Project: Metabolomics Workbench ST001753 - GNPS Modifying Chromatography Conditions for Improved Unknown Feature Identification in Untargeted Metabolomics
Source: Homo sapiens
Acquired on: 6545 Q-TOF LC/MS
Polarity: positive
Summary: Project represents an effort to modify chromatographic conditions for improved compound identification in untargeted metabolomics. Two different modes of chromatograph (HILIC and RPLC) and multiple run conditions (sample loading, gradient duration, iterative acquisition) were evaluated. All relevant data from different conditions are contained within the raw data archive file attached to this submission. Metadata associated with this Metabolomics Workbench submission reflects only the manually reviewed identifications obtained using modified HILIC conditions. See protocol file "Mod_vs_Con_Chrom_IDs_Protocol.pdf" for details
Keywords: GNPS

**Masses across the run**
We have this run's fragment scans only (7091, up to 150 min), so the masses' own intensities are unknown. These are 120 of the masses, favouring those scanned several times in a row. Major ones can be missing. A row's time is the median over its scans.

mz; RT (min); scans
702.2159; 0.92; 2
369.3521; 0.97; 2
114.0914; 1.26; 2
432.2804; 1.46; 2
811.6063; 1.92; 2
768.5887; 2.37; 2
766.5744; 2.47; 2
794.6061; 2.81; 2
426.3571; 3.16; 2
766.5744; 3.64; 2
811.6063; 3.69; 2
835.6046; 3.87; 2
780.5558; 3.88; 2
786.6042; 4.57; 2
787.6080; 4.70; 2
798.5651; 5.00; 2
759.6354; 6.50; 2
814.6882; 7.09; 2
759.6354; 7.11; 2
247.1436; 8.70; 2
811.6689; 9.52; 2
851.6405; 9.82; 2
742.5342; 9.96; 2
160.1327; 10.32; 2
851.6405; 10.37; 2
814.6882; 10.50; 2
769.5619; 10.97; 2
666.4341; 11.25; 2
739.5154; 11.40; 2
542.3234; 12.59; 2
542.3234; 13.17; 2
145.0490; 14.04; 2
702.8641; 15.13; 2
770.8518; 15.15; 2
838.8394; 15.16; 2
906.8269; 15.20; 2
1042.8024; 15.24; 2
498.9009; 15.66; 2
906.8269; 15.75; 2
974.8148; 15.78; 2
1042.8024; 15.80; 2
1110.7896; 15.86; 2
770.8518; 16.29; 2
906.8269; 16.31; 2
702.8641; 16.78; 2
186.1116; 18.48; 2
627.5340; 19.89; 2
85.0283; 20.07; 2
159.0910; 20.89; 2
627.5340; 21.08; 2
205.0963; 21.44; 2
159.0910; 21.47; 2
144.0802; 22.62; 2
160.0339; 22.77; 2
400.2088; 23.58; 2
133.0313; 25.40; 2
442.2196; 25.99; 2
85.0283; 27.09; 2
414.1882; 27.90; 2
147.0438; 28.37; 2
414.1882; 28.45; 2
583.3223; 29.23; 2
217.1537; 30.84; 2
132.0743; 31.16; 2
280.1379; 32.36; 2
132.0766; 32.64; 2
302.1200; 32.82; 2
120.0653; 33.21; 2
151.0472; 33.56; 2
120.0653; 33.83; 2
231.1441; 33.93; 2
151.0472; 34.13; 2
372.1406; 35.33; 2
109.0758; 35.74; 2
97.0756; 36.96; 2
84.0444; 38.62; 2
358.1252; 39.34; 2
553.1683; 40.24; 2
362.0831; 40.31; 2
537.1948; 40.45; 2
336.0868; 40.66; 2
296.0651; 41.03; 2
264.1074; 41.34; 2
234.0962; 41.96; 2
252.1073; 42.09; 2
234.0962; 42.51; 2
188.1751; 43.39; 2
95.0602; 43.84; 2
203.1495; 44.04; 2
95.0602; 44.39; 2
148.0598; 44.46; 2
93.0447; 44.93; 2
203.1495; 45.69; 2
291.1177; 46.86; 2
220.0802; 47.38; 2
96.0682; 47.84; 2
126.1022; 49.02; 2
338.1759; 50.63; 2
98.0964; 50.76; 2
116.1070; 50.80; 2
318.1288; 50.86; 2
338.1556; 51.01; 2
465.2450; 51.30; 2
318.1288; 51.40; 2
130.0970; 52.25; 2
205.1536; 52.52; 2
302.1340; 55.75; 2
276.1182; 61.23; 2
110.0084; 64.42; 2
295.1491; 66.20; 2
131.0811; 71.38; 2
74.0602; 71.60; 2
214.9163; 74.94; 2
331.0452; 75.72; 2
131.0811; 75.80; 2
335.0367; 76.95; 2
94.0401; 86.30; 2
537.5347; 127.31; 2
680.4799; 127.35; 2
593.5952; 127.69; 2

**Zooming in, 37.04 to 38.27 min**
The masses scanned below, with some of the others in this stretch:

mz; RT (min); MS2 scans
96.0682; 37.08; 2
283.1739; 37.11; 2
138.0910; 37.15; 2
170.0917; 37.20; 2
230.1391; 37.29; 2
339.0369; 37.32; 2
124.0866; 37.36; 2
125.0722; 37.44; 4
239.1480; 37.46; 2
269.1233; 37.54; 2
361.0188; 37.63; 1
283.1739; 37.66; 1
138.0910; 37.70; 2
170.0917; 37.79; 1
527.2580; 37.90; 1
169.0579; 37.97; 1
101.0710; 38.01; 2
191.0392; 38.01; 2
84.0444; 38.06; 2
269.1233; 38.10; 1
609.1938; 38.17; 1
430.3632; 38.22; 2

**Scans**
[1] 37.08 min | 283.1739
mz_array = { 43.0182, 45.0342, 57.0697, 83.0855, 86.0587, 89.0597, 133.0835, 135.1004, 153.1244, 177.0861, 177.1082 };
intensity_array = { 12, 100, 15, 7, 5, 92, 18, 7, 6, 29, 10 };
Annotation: C12H26O7, seen as [M+H]+; assigned to Hexaethylene glycol, OCCOCCOCCOCCOCCOCCO. Estimated probability 0.94.
Structure candidates for C12H26O7 [M+H]+, most likely first: Hexaethylene glycol, OCCOCCOCCOCCOCCOCCO 0.94 | other 0.06
Peaks: 43.0182: C2H3O+ | 45.0342: C2H5O+ | 57.0697: C4H9+ | 83.0855: C6H11+ | 89.0597: C4H9O2+ (*CCOCCO) | 135.1004: C6H15O3+ (*CCOCCOCCO)

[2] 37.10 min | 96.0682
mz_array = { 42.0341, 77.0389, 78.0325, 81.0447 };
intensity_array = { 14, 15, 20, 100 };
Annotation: Fragments with one fitting formula: 81.0447 C4H5N2+, 42.0341 C2H4N+.

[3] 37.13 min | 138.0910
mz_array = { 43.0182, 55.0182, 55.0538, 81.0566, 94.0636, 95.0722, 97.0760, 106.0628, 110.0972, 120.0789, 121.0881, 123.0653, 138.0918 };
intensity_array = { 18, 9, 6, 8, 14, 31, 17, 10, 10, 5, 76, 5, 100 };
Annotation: C8H12NO+; most likely C8H11NO as [M+H]+. No structure assigned. Estimated probability 0.71.
Structure candidates, most likely first: 2,4,6-Trimethylpyridine 1-oxide, Cc1cc(C)[n+]([O-])c(C)c1 as [M+H]+ 0.25 | 1-hydroxy-2,4,5-trimethylpyridin-1-ium, Cc1cc(C)[n+](O)cc1C as [M]+ 0.13 | 1-hydroxy-2,3,6-trimethylpyridin-1-ium, Cc1ccc(C)[n+](O)c1C as [M]+ 0.09 | 1-hydroxy-2,3,4-trimethylpyridin-1-ium, Cc1cc[n+](O)c(C)c1C as [M]+ 0.07 | 2,3,5-trimethyl-1-oxidopyridin-1-ium, Cc1cc(C)c(C)[n+]([O-])c1 as [M+H]+ 0.04 | other 0.42
Peaks: 43.0182: C2H3O+ (C6H9N lost) | 55.0182: C3H3O+ (C5H9N lost) | 55.0538: C4H7+ (C4H5NO lost) | 110.0972: C7H12N+ (CO lost) | 121.0881: C8H11N+• | 138.0918: precursor

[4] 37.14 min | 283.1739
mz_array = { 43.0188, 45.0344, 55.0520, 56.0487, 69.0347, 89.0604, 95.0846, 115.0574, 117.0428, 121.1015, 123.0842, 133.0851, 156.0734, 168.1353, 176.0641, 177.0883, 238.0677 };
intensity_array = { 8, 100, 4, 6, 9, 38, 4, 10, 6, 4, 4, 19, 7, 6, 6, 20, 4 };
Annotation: C12H26O7, seen as [M+H]+; assigned to Hexaethylene glycol, OCCOCCOCCOCCOCCOCCO. Estimated probability 0.92. Class: Organooxygen compounds.
Structure candidates for C12H26O7 [M+H]+, most likely first: Hexaethylene glycol, OCCOCCOCCOCCOCCOCCO 0.92 | other 0.08
Peaks: 43.0188: C2H3O+ | 45.0344: C2H5O+ | 69.0347: C4H5O+ | 89.0604: C4H9O2+ (*CCOCCO) | 133.0851: C6H13O3+ (*CCOCCOCCO)

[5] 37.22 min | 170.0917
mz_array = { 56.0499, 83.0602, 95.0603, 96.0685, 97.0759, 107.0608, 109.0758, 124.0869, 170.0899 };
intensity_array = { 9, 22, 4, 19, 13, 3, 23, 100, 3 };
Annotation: Tentatively 1-Methyl-L-histidine, Cn1cnc(CC(N)C(=O)O)c1 (C7H11N3O2, [M+H]+). Estimated probability 0.51. Class: Carboxylic acids and derivatives.
Structure candidates for C7H11N3O2 [M+H]+, most likely first: 1-Methyl-L-histidine, Cn1cnc(CC(N)C(=O)O)c1 0.51 | other 0.49
Peaks: 56.0499: C3H6N+ | 83.0602: C4H7N2+ (C3H5NO2 lost) | 97.0759: C5H9N2+ (C2H3NO2 lost) | 109.0758: C6H9N2+ (CH3NO2 lost) | 124.0869: C6H10N3+ (CH2O2 lost)

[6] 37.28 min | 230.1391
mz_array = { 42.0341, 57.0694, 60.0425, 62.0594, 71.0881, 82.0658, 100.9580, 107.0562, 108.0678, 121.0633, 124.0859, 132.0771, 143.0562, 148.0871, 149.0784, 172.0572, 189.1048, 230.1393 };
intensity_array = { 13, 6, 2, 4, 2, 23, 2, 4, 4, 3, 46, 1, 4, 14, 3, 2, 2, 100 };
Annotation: Composition C12H16N5+; not identified further. Estimated probability 0.94. Class: Diazines.
Peaks: 42.0341: C2H4N+ | 57.0694: C4H9+ | 82.0658: C5H8N+ | 124.0859: C6H10N3+ | 148.0871: C8H10N3+ (C4H6N2 lost) | 230.1393: precursor

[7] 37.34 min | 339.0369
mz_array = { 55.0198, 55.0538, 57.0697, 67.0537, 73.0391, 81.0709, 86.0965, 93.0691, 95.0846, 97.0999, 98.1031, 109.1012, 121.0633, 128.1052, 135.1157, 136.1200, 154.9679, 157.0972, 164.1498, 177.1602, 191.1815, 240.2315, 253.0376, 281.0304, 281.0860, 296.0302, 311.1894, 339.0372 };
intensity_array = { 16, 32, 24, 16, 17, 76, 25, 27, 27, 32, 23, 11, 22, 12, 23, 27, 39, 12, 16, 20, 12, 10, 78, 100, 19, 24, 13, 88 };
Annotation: Precursor loses HNCO to 296.0302, C3H2O3 to 253.0376. Fragments with one fitting formula: 109.1012 C8H13+, 97.0999 C7H13+, 86.0965 C5H12N+, 81.0709 C6H9+, 73.0391 C2H5N2O+, 67.0537 C5H7+, 57.0697 C4H9+, 55.0538 C4H7+. Possible markers: 86.0965 (leucine or isoleucine immonium).

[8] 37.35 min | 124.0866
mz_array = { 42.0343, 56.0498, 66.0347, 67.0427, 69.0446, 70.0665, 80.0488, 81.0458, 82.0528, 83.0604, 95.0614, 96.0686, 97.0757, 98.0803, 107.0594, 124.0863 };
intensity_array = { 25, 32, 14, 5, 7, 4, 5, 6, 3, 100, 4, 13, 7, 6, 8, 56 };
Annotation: Composition C6H10N3+; not identified further. Estimated probability 1.00.
Peaks: 42.0343: C2H4N+ (C4H6N2 lost) | 56.0498: C3H6N+ (C3H4N2 lost) | 66.0347: C4H4N+ (C2H6N2 lost) | 69.0446: C3H5N2+ (C3H5N lost) | 80.0488: C5H6N+ (CH4N2 lost) | 81.0458: C4H5N2+ (C2H5N lost) | 83.0604: C4H7N2+ (C2H3N lost) | 95.0614: C5H7N2+ (CH3N lost) | 97.0757: C5H9N2+ (HCN lost) | 107.0594: C6H7N2+ (NH3 lost) | 124.0863: precursor

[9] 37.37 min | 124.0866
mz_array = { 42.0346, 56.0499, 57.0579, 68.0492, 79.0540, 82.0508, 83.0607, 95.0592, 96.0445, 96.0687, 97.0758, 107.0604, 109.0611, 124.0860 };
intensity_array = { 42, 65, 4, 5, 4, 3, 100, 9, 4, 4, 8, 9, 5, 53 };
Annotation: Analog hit: 2,3,5-Trimethylpyrazine | Cc1cnc(C)c(C)n1 | [M+H]+ | delta +0.9952 | +N -CH. Formula C6H9N3, [M+H]+. Treat the relationship as a lead only.
Peaks: 42.0346: C2H4N+ (C4H6N2 lost) | 56.0499: C3H6N+ (C3H4N2 lost) | 83.0607: C4H7N2+ (C2H3N lost) | 95.0592: C5H7N2+ (CH3N lost) | 97.0758: C5H9N2+ (HCN lost) | 107.0604: C6H7N2+ (NH3 lost) | 124.0860: precursor

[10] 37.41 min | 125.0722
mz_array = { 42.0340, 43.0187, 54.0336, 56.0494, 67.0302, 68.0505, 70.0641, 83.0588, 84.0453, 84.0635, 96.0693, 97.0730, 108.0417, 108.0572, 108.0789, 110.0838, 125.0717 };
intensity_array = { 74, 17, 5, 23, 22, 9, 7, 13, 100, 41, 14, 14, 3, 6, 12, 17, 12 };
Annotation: Composition C6H9N2O+; not identified further. Estimated probability 0.91.
Peaks: 42.0340: C2H4N+ (C4H5NO lost) | 43.0187: C2H3O+ (C4H6N2 lost) | 54.0336: C3H4N+ (C3H5NO lost) | 56.0494: C3H6N+ (C3H3NO lost) | 67.0302: C3H3N2+ (C3H6O lost) | 68.0505: C4H6N+ (C2H3NO lost) | 70.0641: C4H8N+ (C2HNO lost) | 84.0453: C4H6NO+ (C2H3N lost) | 125.0717: precursor

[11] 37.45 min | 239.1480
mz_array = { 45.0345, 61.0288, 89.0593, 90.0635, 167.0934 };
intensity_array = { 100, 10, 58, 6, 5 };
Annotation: C10H23O6+; most likely C10H22O6 as [M+H]+. No structure assigned. Estimated probability 0.99.
Peaks: 45.0345: C2H5O+ | 61.0288: C2H5O2+ | 89.0593: C4H9O2+

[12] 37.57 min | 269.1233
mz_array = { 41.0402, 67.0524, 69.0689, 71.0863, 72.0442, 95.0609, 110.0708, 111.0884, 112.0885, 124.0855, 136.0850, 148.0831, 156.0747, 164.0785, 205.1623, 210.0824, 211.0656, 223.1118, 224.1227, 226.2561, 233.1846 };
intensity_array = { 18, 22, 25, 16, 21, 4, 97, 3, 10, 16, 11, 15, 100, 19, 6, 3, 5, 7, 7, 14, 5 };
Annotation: Composition C11H17N4O4+; not identified further. Estimated probability 0.97. Class: Carboxylic acids and derivatives.
Peaks: 69.0689: C5H9+ | 71.0863: C5H11+ | 72.0442: C3H6NO+ | 95.0609: C5H7N2+ | 110.0708: C5H8N3+

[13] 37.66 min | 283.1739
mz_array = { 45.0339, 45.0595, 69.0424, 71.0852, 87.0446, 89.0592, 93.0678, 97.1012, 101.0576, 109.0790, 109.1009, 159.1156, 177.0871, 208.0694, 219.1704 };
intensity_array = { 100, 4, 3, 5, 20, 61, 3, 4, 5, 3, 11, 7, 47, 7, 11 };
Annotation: C12H26O7, seen as [M+H]+; assigned to Hexaethylene glycol, OCCOCCOCCOCCOCCOCCO. Estimated probability 0.92. Class: Organooxygen compounds.
Structure candidates for C12H26O7 [M+H]+, most likely first: Hexaethylene glycol, OCCOCCOCCOCCOCCOCCO 0.92 | other 0.08
Peaks: 45.0339: C2H5O+ | 71.0852: C5H11+ | 87.0446: C4H7O2+ | 89.0592: C4H9O2+ (*CCOCCO) | 97.1012: C7H13+ | 109.1009: C8H13+

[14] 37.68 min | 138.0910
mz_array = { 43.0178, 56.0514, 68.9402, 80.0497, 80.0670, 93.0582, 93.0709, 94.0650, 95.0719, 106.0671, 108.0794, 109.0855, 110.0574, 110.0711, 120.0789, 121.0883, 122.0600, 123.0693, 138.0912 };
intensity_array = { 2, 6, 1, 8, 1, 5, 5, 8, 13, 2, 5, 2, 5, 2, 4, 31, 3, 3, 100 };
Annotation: Composition C8H12NO+; not identified further. Estimated probability 1.00.
Structure candidates for C8H12NO [M]+, most likely first: 1-hydroxy-3,4,5-trimethylpyridin-1-ium, Cc1c[n+](O)cc(C)c1C 0.09 | 1-hydroxy-2,4,5-trimethylpyridin-1-ium, Cc1cc(C)[n+](O)cc1C 0.06 | 1-hydroxy-2,4,6-trimethylpyridin-1-ium, Cc1cc(C)[n+](O)c(C)c1 0.06 | 1-hydroxy-2,3,4-trimethylpyridin-1-ium, Cc1cc[n+](O)c(C)c1C 0.05 | other 0.74
Peaks: 43.0178: C2H3O+ (C6H9N lost) | 80.0497: C5H6N+ (C3H6O lost) | 93.0582: C6H7N+• | 93.0709: C7H9+ (CH3NO lost) | 94.0650: C6H8N+ (C2H4O lost) | 121.0883: C8H11N+• | 122.0600: C7H8NO+ (CH4 lost) | 138.0912: precursor

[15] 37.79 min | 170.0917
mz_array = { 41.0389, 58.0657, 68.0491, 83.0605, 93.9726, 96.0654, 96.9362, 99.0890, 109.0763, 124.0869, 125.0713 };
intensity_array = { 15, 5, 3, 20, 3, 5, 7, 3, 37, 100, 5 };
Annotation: Likely 1-Methyl-L-histidine, Cn1cnc(CC(N)C(=O)O)c1 (C7H11N3O2, [M+H]+). Estimated probability 0.77. Class: Carboxylic acids and derivatives.
Structure candidates for C7H11N3O2 [M+H]+, most likely first: 1-Methyl-L-histidine, Cn1cnc(CC(N)C(=O)O)c1 0.77 | 3-methylhistidine, Cn1cncc1CC(N)C(=O)O 0.04 | other 0.19
Peaks: 41.0389: C3H5+ | 58.0657: C3H8N+ | 83.0605: C4H7N2+ (*c1cn(C)cn1) | 109.0763: C6H9N2+ (CH3NO2 lost) | 124.0869: C6H10N3+ (CH2O2 lost) | 125.0713: C6H9N2O+ (CH3NO lost)

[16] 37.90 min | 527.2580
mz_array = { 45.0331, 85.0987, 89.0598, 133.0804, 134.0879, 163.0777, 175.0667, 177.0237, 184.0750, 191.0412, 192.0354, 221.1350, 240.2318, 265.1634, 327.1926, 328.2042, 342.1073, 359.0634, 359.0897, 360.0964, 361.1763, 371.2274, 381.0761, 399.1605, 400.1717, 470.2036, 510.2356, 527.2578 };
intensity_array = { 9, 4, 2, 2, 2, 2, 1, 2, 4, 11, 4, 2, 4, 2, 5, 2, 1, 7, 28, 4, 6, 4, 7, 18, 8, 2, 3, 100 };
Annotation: Fragments with one fitting formula: 89.0598 C4H9O2+, 45.0331 C2H5O+.

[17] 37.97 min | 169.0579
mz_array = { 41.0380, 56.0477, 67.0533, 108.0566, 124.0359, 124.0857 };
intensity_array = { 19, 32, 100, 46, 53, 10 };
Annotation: Composition C5H10N2NaO3+; not identified further. This ion alone may not settle the call. Estimated probability 0.97.
Peaks: 41.0380: C3H5+ | 67.0533: C5H7+ | 124.0359: C4H7NNaO2+ (CH3NO lost)

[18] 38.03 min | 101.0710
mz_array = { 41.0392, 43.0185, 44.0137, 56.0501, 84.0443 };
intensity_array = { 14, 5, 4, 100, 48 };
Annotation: Composition C4H9N2O+; not identified further. Estimated probability 1.00.
Peaks: 41.0392: C3H5+ (CH4N2O lost) | 43.0185: C2H3O+ (C2H6N2 lost) | 56.0501: C3H6N+ (CH3NO lost) | 84.0443: C4H6NO+ (NH3 lost)

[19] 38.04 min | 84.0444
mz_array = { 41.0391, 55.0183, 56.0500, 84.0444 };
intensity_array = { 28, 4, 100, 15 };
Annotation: C4H6NO+; most likely C4H5NO as [M+H]+. No structure assigned. Estimated probability 0.78.
Structure candidates for C4H5NO [M+H]+, most likely first: 1H-pyrrol-2-ol, Oc1ccc[nH]1 0.04 | 3-methylideneazetidin-2-one, C=C1CNC1=O 0.04 | allyl isocyanate, C=CCN=C=O 0.04 | other 0.88
Peaks: 41.0391: C3H5+ (HNCO lost) | 56.0500: C3H6N+ (CO lost) | 84.0444: precursor

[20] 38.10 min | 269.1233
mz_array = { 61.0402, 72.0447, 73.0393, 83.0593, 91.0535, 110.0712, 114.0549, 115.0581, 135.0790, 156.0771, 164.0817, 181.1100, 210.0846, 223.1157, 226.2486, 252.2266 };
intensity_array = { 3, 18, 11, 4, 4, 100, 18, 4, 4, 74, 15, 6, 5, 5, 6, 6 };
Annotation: Putatively N-Acetyl-L-carnosine (C11H16N4O4, [M+H]+): CC(=O)NCCC(=O)NC(Cc1cnc[nH]1)C(=O)O.
Peaks: 72.0447: C3H6NO+ | 83.0593: C4H7N2+ (*Cc1cnc[nH]1) | 110.0712: C5H8N3+ histidine immonium | 114.0549: C5H8NO2+ (*C(=O)CCNC(C)=O) | 156.0771: C6H10N3O2+ (*NC(Cc1cnc[nH]1)C(=O)O) | 164.0817: C8H10N3O+

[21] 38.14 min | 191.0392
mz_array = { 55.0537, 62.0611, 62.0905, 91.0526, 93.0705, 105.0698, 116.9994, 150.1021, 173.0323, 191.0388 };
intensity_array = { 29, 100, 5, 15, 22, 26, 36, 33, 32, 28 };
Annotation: Fragments with one fitting formula: 93.0705 C7H9+.

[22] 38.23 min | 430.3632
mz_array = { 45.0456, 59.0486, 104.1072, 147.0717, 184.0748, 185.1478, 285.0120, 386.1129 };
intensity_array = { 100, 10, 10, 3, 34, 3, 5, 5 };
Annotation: Candidate ion formulas, none certain: C23H48N3O4+ 0.57. Top candidate: [M+H]+ of C23H47N3O4. Under C23H48N3O4+: fragments: 104.1072 C5H14NO+, 59.0486 C3H7O+.

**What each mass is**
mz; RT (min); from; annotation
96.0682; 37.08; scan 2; not assigned
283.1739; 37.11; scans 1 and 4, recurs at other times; Hexaethylene glycol, C12H26O7 [M+H]+, usually a lab contaminant (perhaps background, or a peak's tail)
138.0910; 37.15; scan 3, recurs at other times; probably C8H11NO [M+H]+ (perhaps background, or a peak's tail)
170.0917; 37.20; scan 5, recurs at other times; tentatively 1-Methyl-L-histidine, C7H11N3O2 [M+H]+ (perhaps background, or a peak's tail)
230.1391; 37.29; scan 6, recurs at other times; C12H16N5+ (perhaps background, or a peak's tail)
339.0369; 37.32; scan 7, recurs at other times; not assigned (perhaps background, or a peak's tail)
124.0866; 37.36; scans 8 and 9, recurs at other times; probably C6H9N3 [M+H]+ (perhaps background, or a peak's tail)
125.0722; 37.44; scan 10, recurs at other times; C6H9N2O+ (perhaps background, or a peak's tail)
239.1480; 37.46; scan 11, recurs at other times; probably C10H22O6 [M+H]+ (perhaps background, or a peak's tail)
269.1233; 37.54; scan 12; C11H17N4O4+
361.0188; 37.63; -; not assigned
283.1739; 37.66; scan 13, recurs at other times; Hexaethylene glycol, C12H26O7 [M+H]+, usually a lab contaminant (perhaps background, or a peak's tail)
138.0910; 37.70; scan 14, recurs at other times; C8H12NO+ (perhaps background, or a peak's tail)
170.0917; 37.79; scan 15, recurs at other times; likely 1-Methyl-L-histidine, C7H11N3O2 [M+H]+ (perhaps background, or a peak's tail)
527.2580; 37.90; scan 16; not assigned
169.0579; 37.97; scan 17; probably C5H10N2NaO3+
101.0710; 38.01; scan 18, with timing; probably [M+NH4]+ of the molecule that gives 84.0444 (C4H5NO)
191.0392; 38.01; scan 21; not assigned
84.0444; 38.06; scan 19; probably C4H5NO [M+H]+
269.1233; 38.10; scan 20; putatively N-Acetyl-L-carnosine, C11H16N4O4 [M+H]+
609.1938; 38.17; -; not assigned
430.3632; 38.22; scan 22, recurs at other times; not assigned (perhaps background, or a peak's tail)

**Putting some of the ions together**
- At 38.06 min, 2 masses probably come from one molecule, C4H5NO: 84.0444 [M+H]+ and 101.0710 [M+NH4]+.